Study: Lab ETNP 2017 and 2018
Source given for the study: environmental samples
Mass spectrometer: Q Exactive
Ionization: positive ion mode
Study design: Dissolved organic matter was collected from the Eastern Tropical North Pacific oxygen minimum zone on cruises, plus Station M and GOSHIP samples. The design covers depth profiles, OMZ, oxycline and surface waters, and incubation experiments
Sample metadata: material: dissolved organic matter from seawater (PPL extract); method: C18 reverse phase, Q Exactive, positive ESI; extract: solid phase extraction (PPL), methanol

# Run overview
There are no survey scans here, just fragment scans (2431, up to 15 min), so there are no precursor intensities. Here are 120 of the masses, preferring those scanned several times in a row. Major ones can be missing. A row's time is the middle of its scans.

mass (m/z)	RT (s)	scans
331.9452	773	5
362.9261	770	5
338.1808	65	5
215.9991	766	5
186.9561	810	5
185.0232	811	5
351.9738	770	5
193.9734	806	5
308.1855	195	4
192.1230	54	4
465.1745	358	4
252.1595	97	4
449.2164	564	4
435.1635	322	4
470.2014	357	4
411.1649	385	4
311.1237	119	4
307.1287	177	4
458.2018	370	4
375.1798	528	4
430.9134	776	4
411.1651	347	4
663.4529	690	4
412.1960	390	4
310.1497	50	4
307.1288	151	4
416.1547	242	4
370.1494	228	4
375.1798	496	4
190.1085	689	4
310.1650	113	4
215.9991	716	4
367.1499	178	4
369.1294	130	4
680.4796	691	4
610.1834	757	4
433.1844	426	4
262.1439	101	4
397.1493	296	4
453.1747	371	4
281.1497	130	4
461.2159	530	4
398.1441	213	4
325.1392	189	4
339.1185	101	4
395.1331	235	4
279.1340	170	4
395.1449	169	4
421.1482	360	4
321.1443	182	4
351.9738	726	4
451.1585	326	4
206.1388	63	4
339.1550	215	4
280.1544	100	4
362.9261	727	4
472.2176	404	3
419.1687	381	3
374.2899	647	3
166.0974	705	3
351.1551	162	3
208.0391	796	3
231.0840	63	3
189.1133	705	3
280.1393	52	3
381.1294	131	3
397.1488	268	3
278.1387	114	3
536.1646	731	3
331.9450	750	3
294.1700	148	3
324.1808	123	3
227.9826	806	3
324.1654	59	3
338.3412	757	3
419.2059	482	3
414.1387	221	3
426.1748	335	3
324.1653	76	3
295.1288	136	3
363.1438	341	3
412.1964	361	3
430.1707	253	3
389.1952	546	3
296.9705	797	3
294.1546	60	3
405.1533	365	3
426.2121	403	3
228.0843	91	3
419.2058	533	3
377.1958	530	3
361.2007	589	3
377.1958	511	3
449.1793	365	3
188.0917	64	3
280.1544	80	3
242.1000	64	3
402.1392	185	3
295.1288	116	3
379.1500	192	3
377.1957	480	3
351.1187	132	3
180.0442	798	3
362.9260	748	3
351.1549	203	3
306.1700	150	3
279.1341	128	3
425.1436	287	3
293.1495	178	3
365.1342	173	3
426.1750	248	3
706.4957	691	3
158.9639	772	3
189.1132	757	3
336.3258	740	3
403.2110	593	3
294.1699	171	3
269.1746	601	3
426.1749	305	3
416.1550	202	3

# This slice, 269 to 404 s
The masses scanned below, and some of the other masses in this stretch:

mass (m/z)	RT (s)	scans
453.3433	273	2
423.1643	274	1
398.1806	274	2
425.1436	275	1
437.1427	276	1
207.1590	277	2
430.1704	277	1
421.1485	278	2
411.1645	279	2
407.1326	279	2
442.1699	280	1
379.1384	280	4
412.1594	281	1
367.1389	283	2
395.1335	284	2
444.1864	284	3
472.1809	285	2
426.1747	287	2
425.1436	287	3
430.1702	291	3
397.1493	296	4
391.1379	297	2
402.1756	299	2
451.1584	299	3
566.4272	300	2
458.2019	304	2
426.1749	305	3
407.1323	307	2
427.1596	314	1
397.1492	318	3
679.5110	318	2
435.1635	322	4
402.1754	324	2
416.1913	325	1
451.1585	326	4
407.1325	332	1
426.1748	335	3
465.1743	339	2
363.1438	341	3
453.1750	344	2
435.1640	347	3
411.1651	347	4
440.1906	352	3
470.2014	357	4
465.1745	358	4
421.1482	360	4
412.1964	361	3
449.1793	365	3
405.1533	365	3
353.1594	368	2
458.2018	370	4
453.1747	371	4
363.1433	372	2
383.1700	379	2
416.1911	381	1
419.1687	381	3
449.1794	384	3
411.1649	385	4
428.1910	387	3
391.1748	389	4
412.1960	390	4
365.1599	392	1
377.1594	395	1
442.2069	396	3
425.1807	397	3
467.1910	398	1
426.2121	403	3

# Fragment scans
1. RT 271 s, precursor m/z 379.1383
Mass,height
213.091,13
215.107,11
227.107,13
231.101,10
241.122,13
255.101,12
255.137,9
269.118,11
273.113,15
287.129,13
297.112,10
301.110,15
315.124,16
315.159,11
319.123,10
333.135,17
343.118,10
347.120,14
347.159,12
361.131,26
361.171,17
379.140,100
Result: Ion formula probably C19H23O8+.
Assigned peaks: 213.091 C14H13O2+; 215.107 C14H15O2+; 227.107 C15H15O2+; 231.101 C14H15O3+; 241.122 C16H17O2+; 255.101 C16H15O3+; 255.137 C17H19O2+; 269.118 C17H17O3+; 297.112 C18H17O4+; 343.118 C19H19O6+; 379.140 C19H23O8+ (precursor)

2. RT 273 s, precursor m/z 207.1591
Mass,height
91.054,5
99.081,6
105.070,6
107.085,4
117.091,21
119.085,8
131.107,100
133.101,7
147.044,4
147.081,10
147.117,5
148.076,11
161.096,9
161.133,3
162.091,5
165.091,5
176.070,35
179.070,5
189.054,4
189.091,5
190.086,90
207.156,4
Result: Ion C10H23O4+, likely [M+H]+ of C10H22O4; structure open.

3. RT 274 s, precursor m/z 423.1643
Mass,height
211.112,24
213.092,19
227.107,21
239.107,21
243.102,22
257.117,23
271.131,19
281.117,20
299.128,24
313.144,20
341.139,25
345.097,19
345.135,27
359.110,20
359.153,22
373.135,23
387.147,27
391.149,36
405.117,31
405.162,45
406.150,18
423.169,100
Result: Ion formula probably C21H27O9+.
Assigned peaks: 211.112 C15H15O+; 227.107 C15H15O2+; 239.107 C16H15O2+; 243.102 C15H15O3+; 257.117 C16H17O3+; 281.117 C18H17O3+; 299.128 C18H19O4+; 313.144 C19H21O4+; 345.097 C18H17O7+; 423.169 C21H27O9+ (precursor)

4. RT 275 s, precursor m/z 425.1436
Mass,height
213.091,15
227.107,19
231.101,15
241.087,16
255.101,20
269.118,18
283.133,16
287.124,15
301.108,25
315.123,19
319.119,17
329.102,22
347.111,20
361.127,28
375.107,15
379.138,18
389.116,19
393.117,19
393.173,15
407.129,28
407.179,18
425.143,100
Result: Ion C20H25O10+, likely [M+H]+ of C20H24O10; structure open.
Assigned peaks: 213.091 C14H13O2+; 227.107 C15H15O2+; 231.101 C14H15O3+; 241.087 C15H13O3+; 255.101 C16H15O3+; 283.133 C18H19O3+; 301.108 C17H17O5+; 315.123 C18H19O5+; 329.102 C18H17O6+; 361.127 C19H21O7+; 375.107 C19H19O8+; 379.138 C19H23O8+; 393.117 C19H21O9+; 425.143 C20H25O10+ (precursor)

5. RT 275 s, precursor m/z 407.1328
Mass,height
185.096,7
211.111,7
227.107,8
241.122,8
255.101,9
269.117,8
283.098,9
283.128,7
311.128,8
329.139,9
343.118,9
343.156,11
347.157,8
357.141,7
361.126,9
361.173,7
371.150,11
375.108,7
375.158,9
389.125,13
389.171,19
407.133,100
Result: Comes out with scan 4, and the two masses fit one molecule, C20H24O10, as [M+H]+ there and [M+H-H2O]+ here. That would make the ion C20H23O9+.
Assigned peaks: 185.096 C13H13O+; 211.111 C15H15O+; 227.107 C15H15O2+; 241.122 C16H17O2+; 255.101 C16H15O3+; 269.117 C17H17O3+; 311.128 C19H19O4+; 329.139 C19H21O5+; 343.118 C19H19O6+; 375.108 C19H19O8+; 407.133 C20H23O9+ (precursor)

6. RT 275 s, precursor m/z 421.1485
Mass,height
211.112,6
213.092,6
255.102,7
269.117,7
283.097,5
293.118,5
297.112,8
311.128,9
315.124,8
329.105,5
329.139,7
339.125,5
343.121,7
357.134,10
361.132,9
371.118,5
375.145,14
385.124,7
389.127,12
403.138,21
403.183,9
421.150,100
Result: Ion formula probably C21H25O9+. This scan alone may not settle the call.
Assigned peaks: 211.112 C15H15O+; 213.092 C14H13O2+; 255.102 C16H15O3+; 269.117 C17H17O3+; 283.097 C17H15O4+; 293.118 C19H17O3+; 297.112 C18H17O4+; 311.128 C19H19O4+; 329.139 C19H21O5+; 375.145 C20H23O7+; 403.138 C21H23O8+; 421.150 C21H25O9+ (precursor)

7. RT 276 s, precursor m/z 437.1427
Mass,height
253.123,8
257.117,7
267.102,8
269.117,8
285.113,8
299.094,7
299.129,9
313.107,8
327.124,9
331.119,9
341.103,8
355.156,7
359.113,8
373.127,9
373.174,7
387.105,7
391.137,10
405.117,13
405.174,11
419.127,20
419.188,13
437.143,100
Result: Ion formula probably C21H25O10+. May be an in-source fragment.
Assigned peaks: 253.123 C17H17O2+; 257.117 C16H17O3+; 267.102 C17H15O3+; 269.117 C17H17O3+; 285.113 C17H17O4+; 313.107 C18H17O5+; 341.103 C19H17O6+; 359.113 C19H19O7+; 405.117 C20H21O9+; 437.143 C21H25O10+ (precursor)

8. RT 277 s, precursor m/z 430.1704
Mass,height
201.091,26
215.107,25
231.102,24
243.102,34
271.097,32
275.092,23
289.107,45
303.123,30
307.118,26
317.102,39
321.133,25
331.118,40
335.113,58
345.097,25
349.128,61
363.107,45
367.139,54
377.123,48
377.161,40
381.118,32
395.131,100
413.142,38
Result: Ion C19H28NO10+, likely [M+NH4]+ of C19H24O10; structure open.
Assigned peaks: 201.091 C13H13O2+; 215.107 C14H15O2+; 231.102 C14H15O3+; 271.097 C16H15O4+; 289.107 C16H17O5+; 303.123 C17H19O5+; 307.118 C16H19O6+; 317.102 C17H17O6+; 321.133 C17H21O6+; 331.118 C18H19O6+; 335.113 C17H19O7+; 345.097 C18H17O7+; 349.128 C18H21O7+; 363.107 C18H19O8+; 367.139 C18H23O8+; 377.123 C19H21O8+; 381.118 C18H21O9+

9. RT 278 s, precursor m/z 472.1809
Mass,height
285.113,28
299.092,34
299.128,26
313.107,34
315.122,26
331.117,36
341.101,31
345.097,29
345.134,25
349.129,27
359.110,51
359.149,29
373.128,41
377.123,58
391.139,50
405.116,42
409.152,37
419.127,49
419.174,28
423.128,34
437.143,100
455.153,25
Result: Ion C21H30NO11+, likely [M+NH4]+ of C21H26O11; structure open.
Assigned peaks: 299.128 C18H19O4+; 313.107 C18H17O5+; 315.122 C18H19O5+; 331.117 C18H19O6+; 341.101 C19H17O6+; 345.097 C18H17O7+; 345.134 C19H21O6+; 349.129 C18H21O7+; 359.149 C20H23O6+; 373.128 C20H21O7+; 377.123 C19H21O8+; 391.139 C20H23O8+; 423.128 C20H23O10+

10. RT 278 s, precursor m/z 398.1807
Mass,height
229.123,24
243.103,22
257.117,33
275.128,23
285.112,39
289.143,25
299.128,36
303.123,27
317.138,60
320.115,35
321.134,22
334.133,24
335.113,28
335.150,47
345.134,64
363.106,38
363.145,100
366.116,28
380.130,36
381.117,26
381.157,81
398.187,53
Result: Mass differences fit H2O + NH3 to 363.145. No confident formula. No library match.

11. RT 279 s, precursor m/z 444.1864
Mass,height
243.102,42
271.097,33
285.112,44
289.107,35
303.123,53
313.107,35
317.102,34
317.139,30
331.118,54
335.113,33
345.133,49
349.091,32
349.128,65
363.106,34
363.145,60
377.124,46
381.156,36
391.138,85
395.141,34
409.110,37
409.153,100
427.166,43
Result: Ion C20H30NO10+, likely [M+NH4]+ of C20H26O10; structure open.
Assigned peaks: 243.102 C15H15O3+; 285.112 C17H17O4+; 303.123 C17H19O5+; 313.107 C18H17O5+; 317.102 C17H17O6+; 317.139 C18H21O5+; 331.118 C18H19O6+; 335.113 C17H19O7+; 345.133 C19H21O6+; 349.091 C17H17O8+; 349.128 C18H21O7+; 363.106 C18H19O8+; 363.145 C19H23O7+; 377.124 C19H21O8+; 391.138 C20H23O8+

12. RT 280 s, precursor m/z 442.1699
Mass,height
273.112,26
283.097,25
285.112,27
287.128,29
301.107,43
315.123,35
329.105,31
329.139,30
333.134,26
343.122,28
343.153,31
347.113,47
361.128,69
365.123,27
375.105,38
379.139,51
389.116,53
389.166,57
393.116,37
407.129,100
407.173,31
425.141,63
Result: Ion C20H28NO10+, likely [M+NH4]+ of C20H24O10; structure open.
Assigned peaks: 273.112 C16H17O4+; 283.097 C17H15O4+; 285.112 C17H17O4+; 287.128 C17H19O4+; 301.107 C17H17O5+; 315.123 C18H19O5+; 329.139 C19H21O5+; 333.134 C18H21O6+; 347.113 C18H19O7+; 361.128 C19H21O7+; 365.123 C18H21O8+; 379.139 C19H23O8+

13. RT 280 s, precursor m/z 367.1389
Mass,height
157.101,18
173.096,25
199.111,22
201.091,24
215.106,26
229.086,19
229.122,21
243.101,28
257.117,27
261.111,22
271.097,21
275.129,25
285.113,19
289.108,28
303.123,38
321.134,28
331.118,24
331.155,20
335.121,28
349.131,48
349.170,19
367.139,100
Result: Ion C18H23O8+, likely [M+H]+ of C18H22O8; structure open.
Assigned peaks: 157.101 C12H13+; 173.096 C12H13O+; 199.111 C14H15O+; 201.091 C13H13O2+; 215.106 C14H15O2+; 229.086 C14H13O3+; 229.122 C15H17O2+; 243.101 C15H15O3+; 257.117 C16H17O3+; 271.097 C16H15O4+; 285.113 C17H17O4+; 303.123 C17H19O5+; 331.118 C18H19O6+; 367.139 C18H23O8+ (precursor)

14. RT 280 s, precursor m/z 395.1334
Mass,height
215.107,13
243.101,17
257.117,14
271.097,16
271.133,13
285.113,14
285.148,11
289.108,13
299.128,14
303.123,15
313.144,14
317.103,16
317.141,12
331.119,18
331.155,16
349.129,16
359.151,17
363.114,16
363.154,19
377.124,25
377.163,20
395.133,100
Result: Ion C19H23O9+, likely [M+H]+ of C19H22O9; structure open.
Assigned peaks: 215.107 C14H15O2+; 243.101 C15H15O3+; 257.117 C16H17O3+; 271.097 C16H15O4+; 271.133 C17H19O3+; 285.113 C17H17O4+; 289.108 C16H17O5+; 299.128 C18H19O4+; 303.123 C17H19O5+; 395.133 C19H23O9+ (precursor)

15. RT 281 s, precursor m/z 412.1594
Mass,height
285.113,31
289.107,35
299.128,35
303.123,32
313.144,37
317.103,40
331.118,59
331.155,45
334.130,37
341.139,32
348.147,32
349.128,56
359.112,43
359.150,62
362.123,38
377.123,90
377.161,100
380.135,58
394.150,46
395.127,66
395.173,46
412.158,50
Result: Mass differences fit H2O to 394.150, H2O + NH3 to 377.123. No confident formula. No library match.

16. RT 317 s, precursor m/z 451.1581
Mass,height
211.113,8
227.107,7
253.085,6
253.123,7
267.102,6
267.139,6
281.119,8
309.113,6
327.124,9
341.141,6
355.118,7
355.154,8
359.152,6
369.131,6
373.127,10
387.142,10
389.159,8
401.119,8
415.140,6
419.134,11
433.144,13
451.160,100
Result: Ion C22H27O10+, likely [M+H]+ of C22H26O10; structure open.

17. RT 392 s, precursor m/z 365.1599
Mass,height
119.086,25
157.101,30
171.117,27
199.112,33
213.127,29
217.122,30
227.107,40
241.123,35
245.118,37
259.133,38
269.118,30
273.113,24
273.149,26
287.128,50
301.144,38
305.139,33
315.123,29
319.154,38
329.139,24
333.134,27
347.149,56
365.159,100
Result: The ion is C19H25O7+.
Assigned peaks: 119.086 C9H11+; 157.101 C12H13+; 171.117 C13H15+; 199.112 C14H15O+; 213.127 C15H17O+; 217.122 C14H17O2+; 227.107 C15H15O2+; 241.123 C16H17O2+; 245.118 C15H17O3+; 259.133 C16H19O3+; 269.118 C17H17O3+; 273.113 C16H17O4+; 273.149 C17H21O3+; 287.128 C17H19O4+; 301.144 C18H21O4+; 305.139 C17H21O5+; 315.123 C18H19O5+; 319.154 C18H23O5+; 329.139 C19H21O5+; 347.149 C19H23O6+; 365.159 C19H25O7+ (precursor)

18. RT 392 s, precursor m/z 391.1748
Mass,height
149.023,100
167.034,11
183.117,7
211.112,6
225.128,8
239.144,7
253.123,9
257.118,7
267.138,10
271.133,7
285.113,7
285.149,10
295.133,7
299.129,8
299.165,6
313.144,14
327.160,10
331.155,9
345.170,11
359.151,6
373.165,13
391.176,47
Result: The ion is C21H27O7+.
Assigned peaks: 149.023 C8H5O3+; 167.034 C8H7O4+; 183.117 C14H15+; 211.112 C15H15O+; 225.128 C16H17O+; 239.144 C17H19O+; 253.123 C17H17O2+; 257.118 C16H17O3+; 267.138 C18H19O2+; 271.133 C17H19O3+; 285.113 C17H17O4+; 285.149 C18H21O3+; 295.133 C19H19O3+; 299.129 C18H19O4+; 299.165 C19H23O3+; 313.144 C19H21O4+; 327.160 C20H23O4+; 331.155 C19H23O5+; 345.170 C20H25O5+; 373.165 C21H25O6+; 391.176 C21H27O7+ (precursor)

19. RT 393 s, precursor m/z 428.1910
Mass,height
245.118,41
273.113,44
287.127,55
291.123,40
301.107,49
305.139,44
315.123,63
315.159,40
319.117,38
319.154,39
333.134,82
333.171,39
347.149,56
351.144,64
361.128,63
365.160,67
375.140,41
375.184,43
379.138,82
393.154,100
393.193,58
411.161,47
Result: Ion C20H30NO9+, likely [M+NH4]+ of C20H26O9; structure open.
Assigned peaks: 245.118 C15H17O3+; 287.127 C17H19O4+; 291.123 C16H19O5+; 301.107 C17H17O5+; 305.139 C17H21O5+; 315.123 C18H19O5+; 315.159 C19H23O4+; 319.117 C17H19O6+; 319.154 C18H23O5+; 333.134 C18H21O6+; 347.149 C19H23O6+; 351.144 C18H23O7+; 361.128 C19H21O7+; 365.160 C19H25O7+; 379.138 C19H23O8+; 393.154 C20H25O8+

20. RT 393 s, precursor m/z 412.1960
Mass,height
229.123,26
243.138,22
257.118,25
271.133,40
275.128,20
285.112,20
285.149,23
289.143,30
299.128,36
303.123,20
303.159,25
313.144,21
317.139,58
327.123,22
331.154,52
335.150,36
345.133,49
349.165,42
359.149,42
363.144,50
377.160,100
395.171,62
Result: Ion C20H30NO8+, likely [M+NH4]+ of C20H26O8; structure open.
Assigned peaks: 229.123 C15H17O2+; 243.138 C16H19O2+; 271.133 C17H19O3+; 275.128 C16H19O4+; 285.112 C17H17O4+; 285.149 C18H21O3+; 289.143 C17H21O4+; 299.128 C18H19O4+; 303.123 C17H19O5+; 303.159 C18H23O4+; 313.144 C19H21O4+; 317.139 C18H21O5+; 327.123 C19H19O5+; 331.154 C19H23O5+; 335.150 C18H23O6+; 345.133 C19H21O6+; 349.165 C19H25O6+; 359.149 C20H23O6+; 363.144 C19H23O7+; 377.160 C20H25O7+; 395.171 C20H27O8+

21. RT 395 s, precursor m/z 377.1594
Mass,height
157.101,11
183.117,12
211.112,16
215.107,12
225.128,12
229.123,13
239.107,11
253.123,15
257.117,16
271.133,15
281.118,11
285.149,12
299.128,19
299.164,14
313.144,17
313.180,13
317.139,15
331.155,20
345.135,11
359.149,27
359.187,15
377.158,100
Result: The ion is C20H25O7+.
Assigned peaks: 157.101 C12H13+; 183.117 C14H15+; 211.112 C15H15O+; 215.107 C14H15O2+; 225.128 C16H17O+; 229.123 C15H17O2+; 239.107 C16H15O2+; 253.123 C17H17O2+; 257.117 C16H17O3+; 271.133 C17H19O3+; 281.118 C18H17O3+; 285.149 C18H21O3+; 299.128 C18H19O4+; 299.164 C19H23O3+; 313.144 C19H21O4+; 317.139 C18H21O5+; 331.155 C19H23O5+; 359.149 C20H23O6+; 377.158 C20H25O7+ (precursor)

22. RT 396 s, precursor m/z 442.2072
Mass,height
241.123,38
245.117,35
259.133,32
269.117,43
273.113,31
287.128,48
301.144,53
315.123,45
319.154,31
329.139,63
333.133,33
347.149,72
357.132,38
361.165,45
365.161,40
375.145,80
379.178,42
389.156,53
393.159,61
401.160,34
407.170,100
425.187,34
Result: Ion C21H32NO9+, likely [M+NH4]+ of C21H28O9; structure open.
Assigned peaks: 241.123 C16H17O2+; 245.117 C15H17O3+; 259.133 C16H19O3+; 301.144 C18H21O4+; 315.123 C18H19O5+; 319.154 C18H23O5+; 329.139 C19H21O5+; 333.133 C18H21O6+; 347.149 C19H23O6+; 357.132 C20H21O6+; 361.165 C20H25O6+; 375.145 C20H23O7+; 407.170 C21H27O8+

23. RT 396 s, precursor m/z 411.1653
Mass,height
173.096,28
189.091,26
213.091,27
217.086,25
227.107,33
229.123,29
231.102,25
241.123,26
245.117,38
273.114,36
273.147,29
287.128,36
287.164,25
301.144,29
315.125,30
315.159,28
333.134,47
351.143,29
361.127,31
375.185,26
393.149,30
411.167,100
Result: Ion C20H27O9+, likely [M+H]+ of C20H26O9; structure open.
Assigned peaks: 173.096 C12H13O+; 189.091 C12H13O2+; 213.091 C14H13O2+; 217.086 C13H13O3+; 227.107 C15H15O2+; 229.123 C15H17O2+; 231.102 C14H15O3+; 241.123 C16H17O2+; 245.117 C15H17O3+; 287.128 C17H19O4+; 287.164 C18H23O3+; 301.144 C18H21O4+; 315.159 C19H23O4+; 333.134 C18H21O6+; 351.143 C18H23O7+; 411.167 C20H27O9+ (precursor)

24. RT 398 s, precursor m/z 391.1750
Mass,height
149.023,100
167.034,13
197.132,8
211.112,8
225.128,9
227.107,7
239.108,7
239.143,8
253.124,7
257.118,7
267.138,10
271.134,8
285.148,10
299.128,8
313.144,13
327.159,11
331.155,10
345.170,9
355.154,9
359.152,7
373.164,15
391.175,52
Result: The ion is C21H27O7+.
Assigned peaks: 149.023 C8H5O3+; 167.034 C8H7O4+; 197.132 C15H17+; 211.112 C15H15O+; 225.128 C16H17O+; 227.107 C15H15O2+; 239.143 C17H19O+; 257.118 C16H17O3+; 267.138 C18H19O2+; 271.134 C17H19O3+; 285.148 C18H21O3+; 299.128 C18H19O4+; 313.144 C19H21O4+; 327.159 C20H23O4+; 331.155 C19H23O5+; 345.170 C20H25O5+; 355.154 C21H23O5+; 373.164 C21H25O6+; 391.175 C21H27O7+ (precursor)

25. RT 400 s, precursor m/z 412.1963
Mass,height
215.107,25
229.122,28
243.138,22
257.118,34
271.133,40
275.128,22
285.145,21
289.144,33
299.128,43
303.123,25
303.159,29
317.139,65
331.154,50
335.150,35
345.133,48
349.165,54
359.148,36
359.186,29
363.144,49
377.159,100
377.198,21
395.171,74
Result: Ion C20H30NO8+, likely [M+NH4]+ of C20H26O8; structure open.
Assigned peaks: 215.107 C14H15O2+; 229.122 C15H17O2+; 243.138 C16H19O2+; 271.133 C17H19O3+; 275.128 C16H19O4+; 289.144 C17H21O4+; 299.128 C18H19O4+; 303.123 C17H19O5+; 303.159 C18H23O4+; 317.139 C18H21O5+; 331.154 C19H23O5+; 345.133 C19H21O6+; 349.165 C19H25O6+; 359.148 C20H23O6+; 363.144 C19H23O7+; 377.159 C20H25O7+; 395.171 C20H27O8+

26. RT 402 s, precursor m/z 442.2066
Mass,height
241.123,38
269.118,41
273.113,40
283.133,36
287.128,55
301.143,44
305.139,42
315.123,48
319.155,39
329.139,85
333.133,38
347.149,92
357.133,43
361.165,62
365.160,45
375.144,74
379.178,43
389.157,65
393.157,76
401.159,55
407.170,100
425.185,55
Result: Ion C21H32NO9+, likely [M+NH4]+ of C21H28O9; structure open.
Assigned peaks: 241.123 C16H17O2+; 283.133 C18H19O3+; 301.143 C18H21O4+; 305.139 C17H21O5+; 315.123 C18H19O5+; 319.155 C18H23O5+; 329.139 C19H21O5+; 333.133 C18H21O6+; 347.149 C19H23O6+; 357.133 C20H21O6+; 361.165 C20H25O6+; 365.160 C19H25O7+; 375.144 C20H23O7+; 407.170 C21H27O8+

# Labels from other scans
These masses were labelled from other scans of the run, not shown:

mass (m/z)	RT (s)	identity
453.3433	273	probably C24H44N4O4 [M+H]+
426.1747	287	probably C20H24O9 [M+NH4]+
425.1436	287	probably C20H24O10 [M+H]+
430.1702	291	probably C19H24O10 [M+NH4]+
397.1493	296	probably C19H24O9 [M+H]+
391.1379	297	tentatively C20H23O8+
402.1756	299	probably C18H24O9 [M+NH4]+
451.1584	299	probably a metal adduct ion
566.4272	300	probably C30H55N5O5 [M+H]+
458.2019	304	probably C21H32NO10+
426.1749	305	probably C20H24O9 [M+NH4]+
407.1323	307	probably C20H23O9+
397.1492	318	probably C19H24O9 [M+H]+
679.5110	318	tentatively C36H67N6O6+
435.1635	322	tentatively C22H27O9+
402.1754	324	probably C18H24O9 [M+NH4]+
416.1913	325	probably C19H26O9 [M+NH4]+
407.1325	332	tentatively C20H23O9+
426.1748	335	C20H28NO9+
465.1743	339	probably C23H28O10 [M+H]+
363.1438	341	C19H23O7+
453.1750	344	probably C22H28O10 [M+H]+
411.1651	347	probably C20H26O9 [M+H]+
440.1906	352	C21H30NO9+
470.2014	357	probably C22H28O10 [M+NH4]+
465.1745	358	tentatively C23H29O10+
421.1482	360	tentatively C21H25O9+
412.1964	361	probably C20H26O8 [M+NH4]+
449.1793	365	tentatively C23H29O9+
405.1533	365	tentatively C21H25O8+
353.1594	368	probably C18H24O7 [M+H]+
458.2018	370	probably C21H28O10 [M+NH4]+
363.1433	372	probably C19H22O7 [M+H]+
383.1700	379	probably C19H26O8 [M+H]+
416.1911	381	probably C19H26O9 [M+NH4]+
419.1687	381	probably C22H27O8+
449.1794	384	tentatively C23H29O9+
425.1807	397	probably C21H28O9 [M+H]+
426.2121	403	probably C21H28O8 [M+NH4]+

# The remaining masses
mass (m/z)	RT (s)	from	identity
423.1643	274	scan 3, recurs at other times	tentatively C21H27O9+ (perhaps background, or a peak's tail)
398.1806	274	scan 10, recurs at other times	unassigned (perhaps background, or a peak's tail)
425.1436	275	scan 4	probably C20H24O10 [M+H]+
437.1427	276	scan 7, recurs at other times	tentatively C21H25O10+ (perhaps background, or a peak's tail)
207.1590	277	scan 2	probably C10H22O4 [M+H]+
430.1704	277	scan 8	probably C19H24O10 [M+NH4]+
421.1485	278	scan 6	tentatively C21H25O9+
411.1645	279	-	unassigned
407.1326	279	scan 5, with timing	probably [M+H-H2O]+ of the molecule that gives 425.1436 (C20H24O10)
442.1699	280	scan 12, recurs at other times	probably C20H24O10 [M+NH4]+ (perhaps background, or a peak's tail)
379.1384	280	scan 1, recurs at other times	tentatively C19H23O8+ (perhaps background, or a peak's tail)
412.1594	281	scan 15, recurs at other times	unassigned (perhaps background, or a peak's tail)
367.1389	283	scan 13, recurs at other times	probably C18H22O8 [M+H]+ (perhaps background, or a peak's tail)
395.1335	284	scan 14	probably C19H22O9 [M+H]+
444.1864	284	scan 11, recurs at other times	probably C20H26O10 [M+NH4]+ (perhaps background, or a peak's tail)
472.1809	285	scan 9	probably C21H26O11 [M+NH4]+
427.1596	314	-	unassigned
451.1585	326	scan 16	probably C22H26O10 [M+H]+
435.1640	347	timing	probably [M+H-H2O]+ of the molecule that gives 453.1750 (C22H28O10)
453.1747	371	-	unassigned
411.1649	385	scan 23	probably C20H26O9 [M+H]+
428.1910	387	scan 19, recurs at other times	probably C20H26O9 [M+NH4]+ (perhaps background, or a peak's tail)
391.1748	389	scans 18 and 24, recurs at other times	C21H27O7+ (perhaps background, or a peak's tail)
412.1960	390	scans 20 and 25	probably C20H26O8 [M+NH4]+
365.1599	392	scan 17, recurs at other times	C19H25O7+ (perhaps background, or a peak's tail)
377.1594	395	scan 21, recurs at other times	C20H25O7+ (perhaps background, or a peak's tail)
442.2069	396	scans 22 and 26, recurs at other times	probably C21H28O9 [M+NH4]+ (perhaps background, or a peak's tail)
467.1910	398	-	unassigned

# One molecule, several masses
- At 275 s, 2 masses probably come from one molecule, C20H24O10: 425.1436 [M+H]+ and 407.1326 [M+H-H2O]+.
- At 344 s, 2 masses probably come from one molecule, C22H28O10: 453.1750 [M+H]+ and 435.1640 [M+H-H2O]+.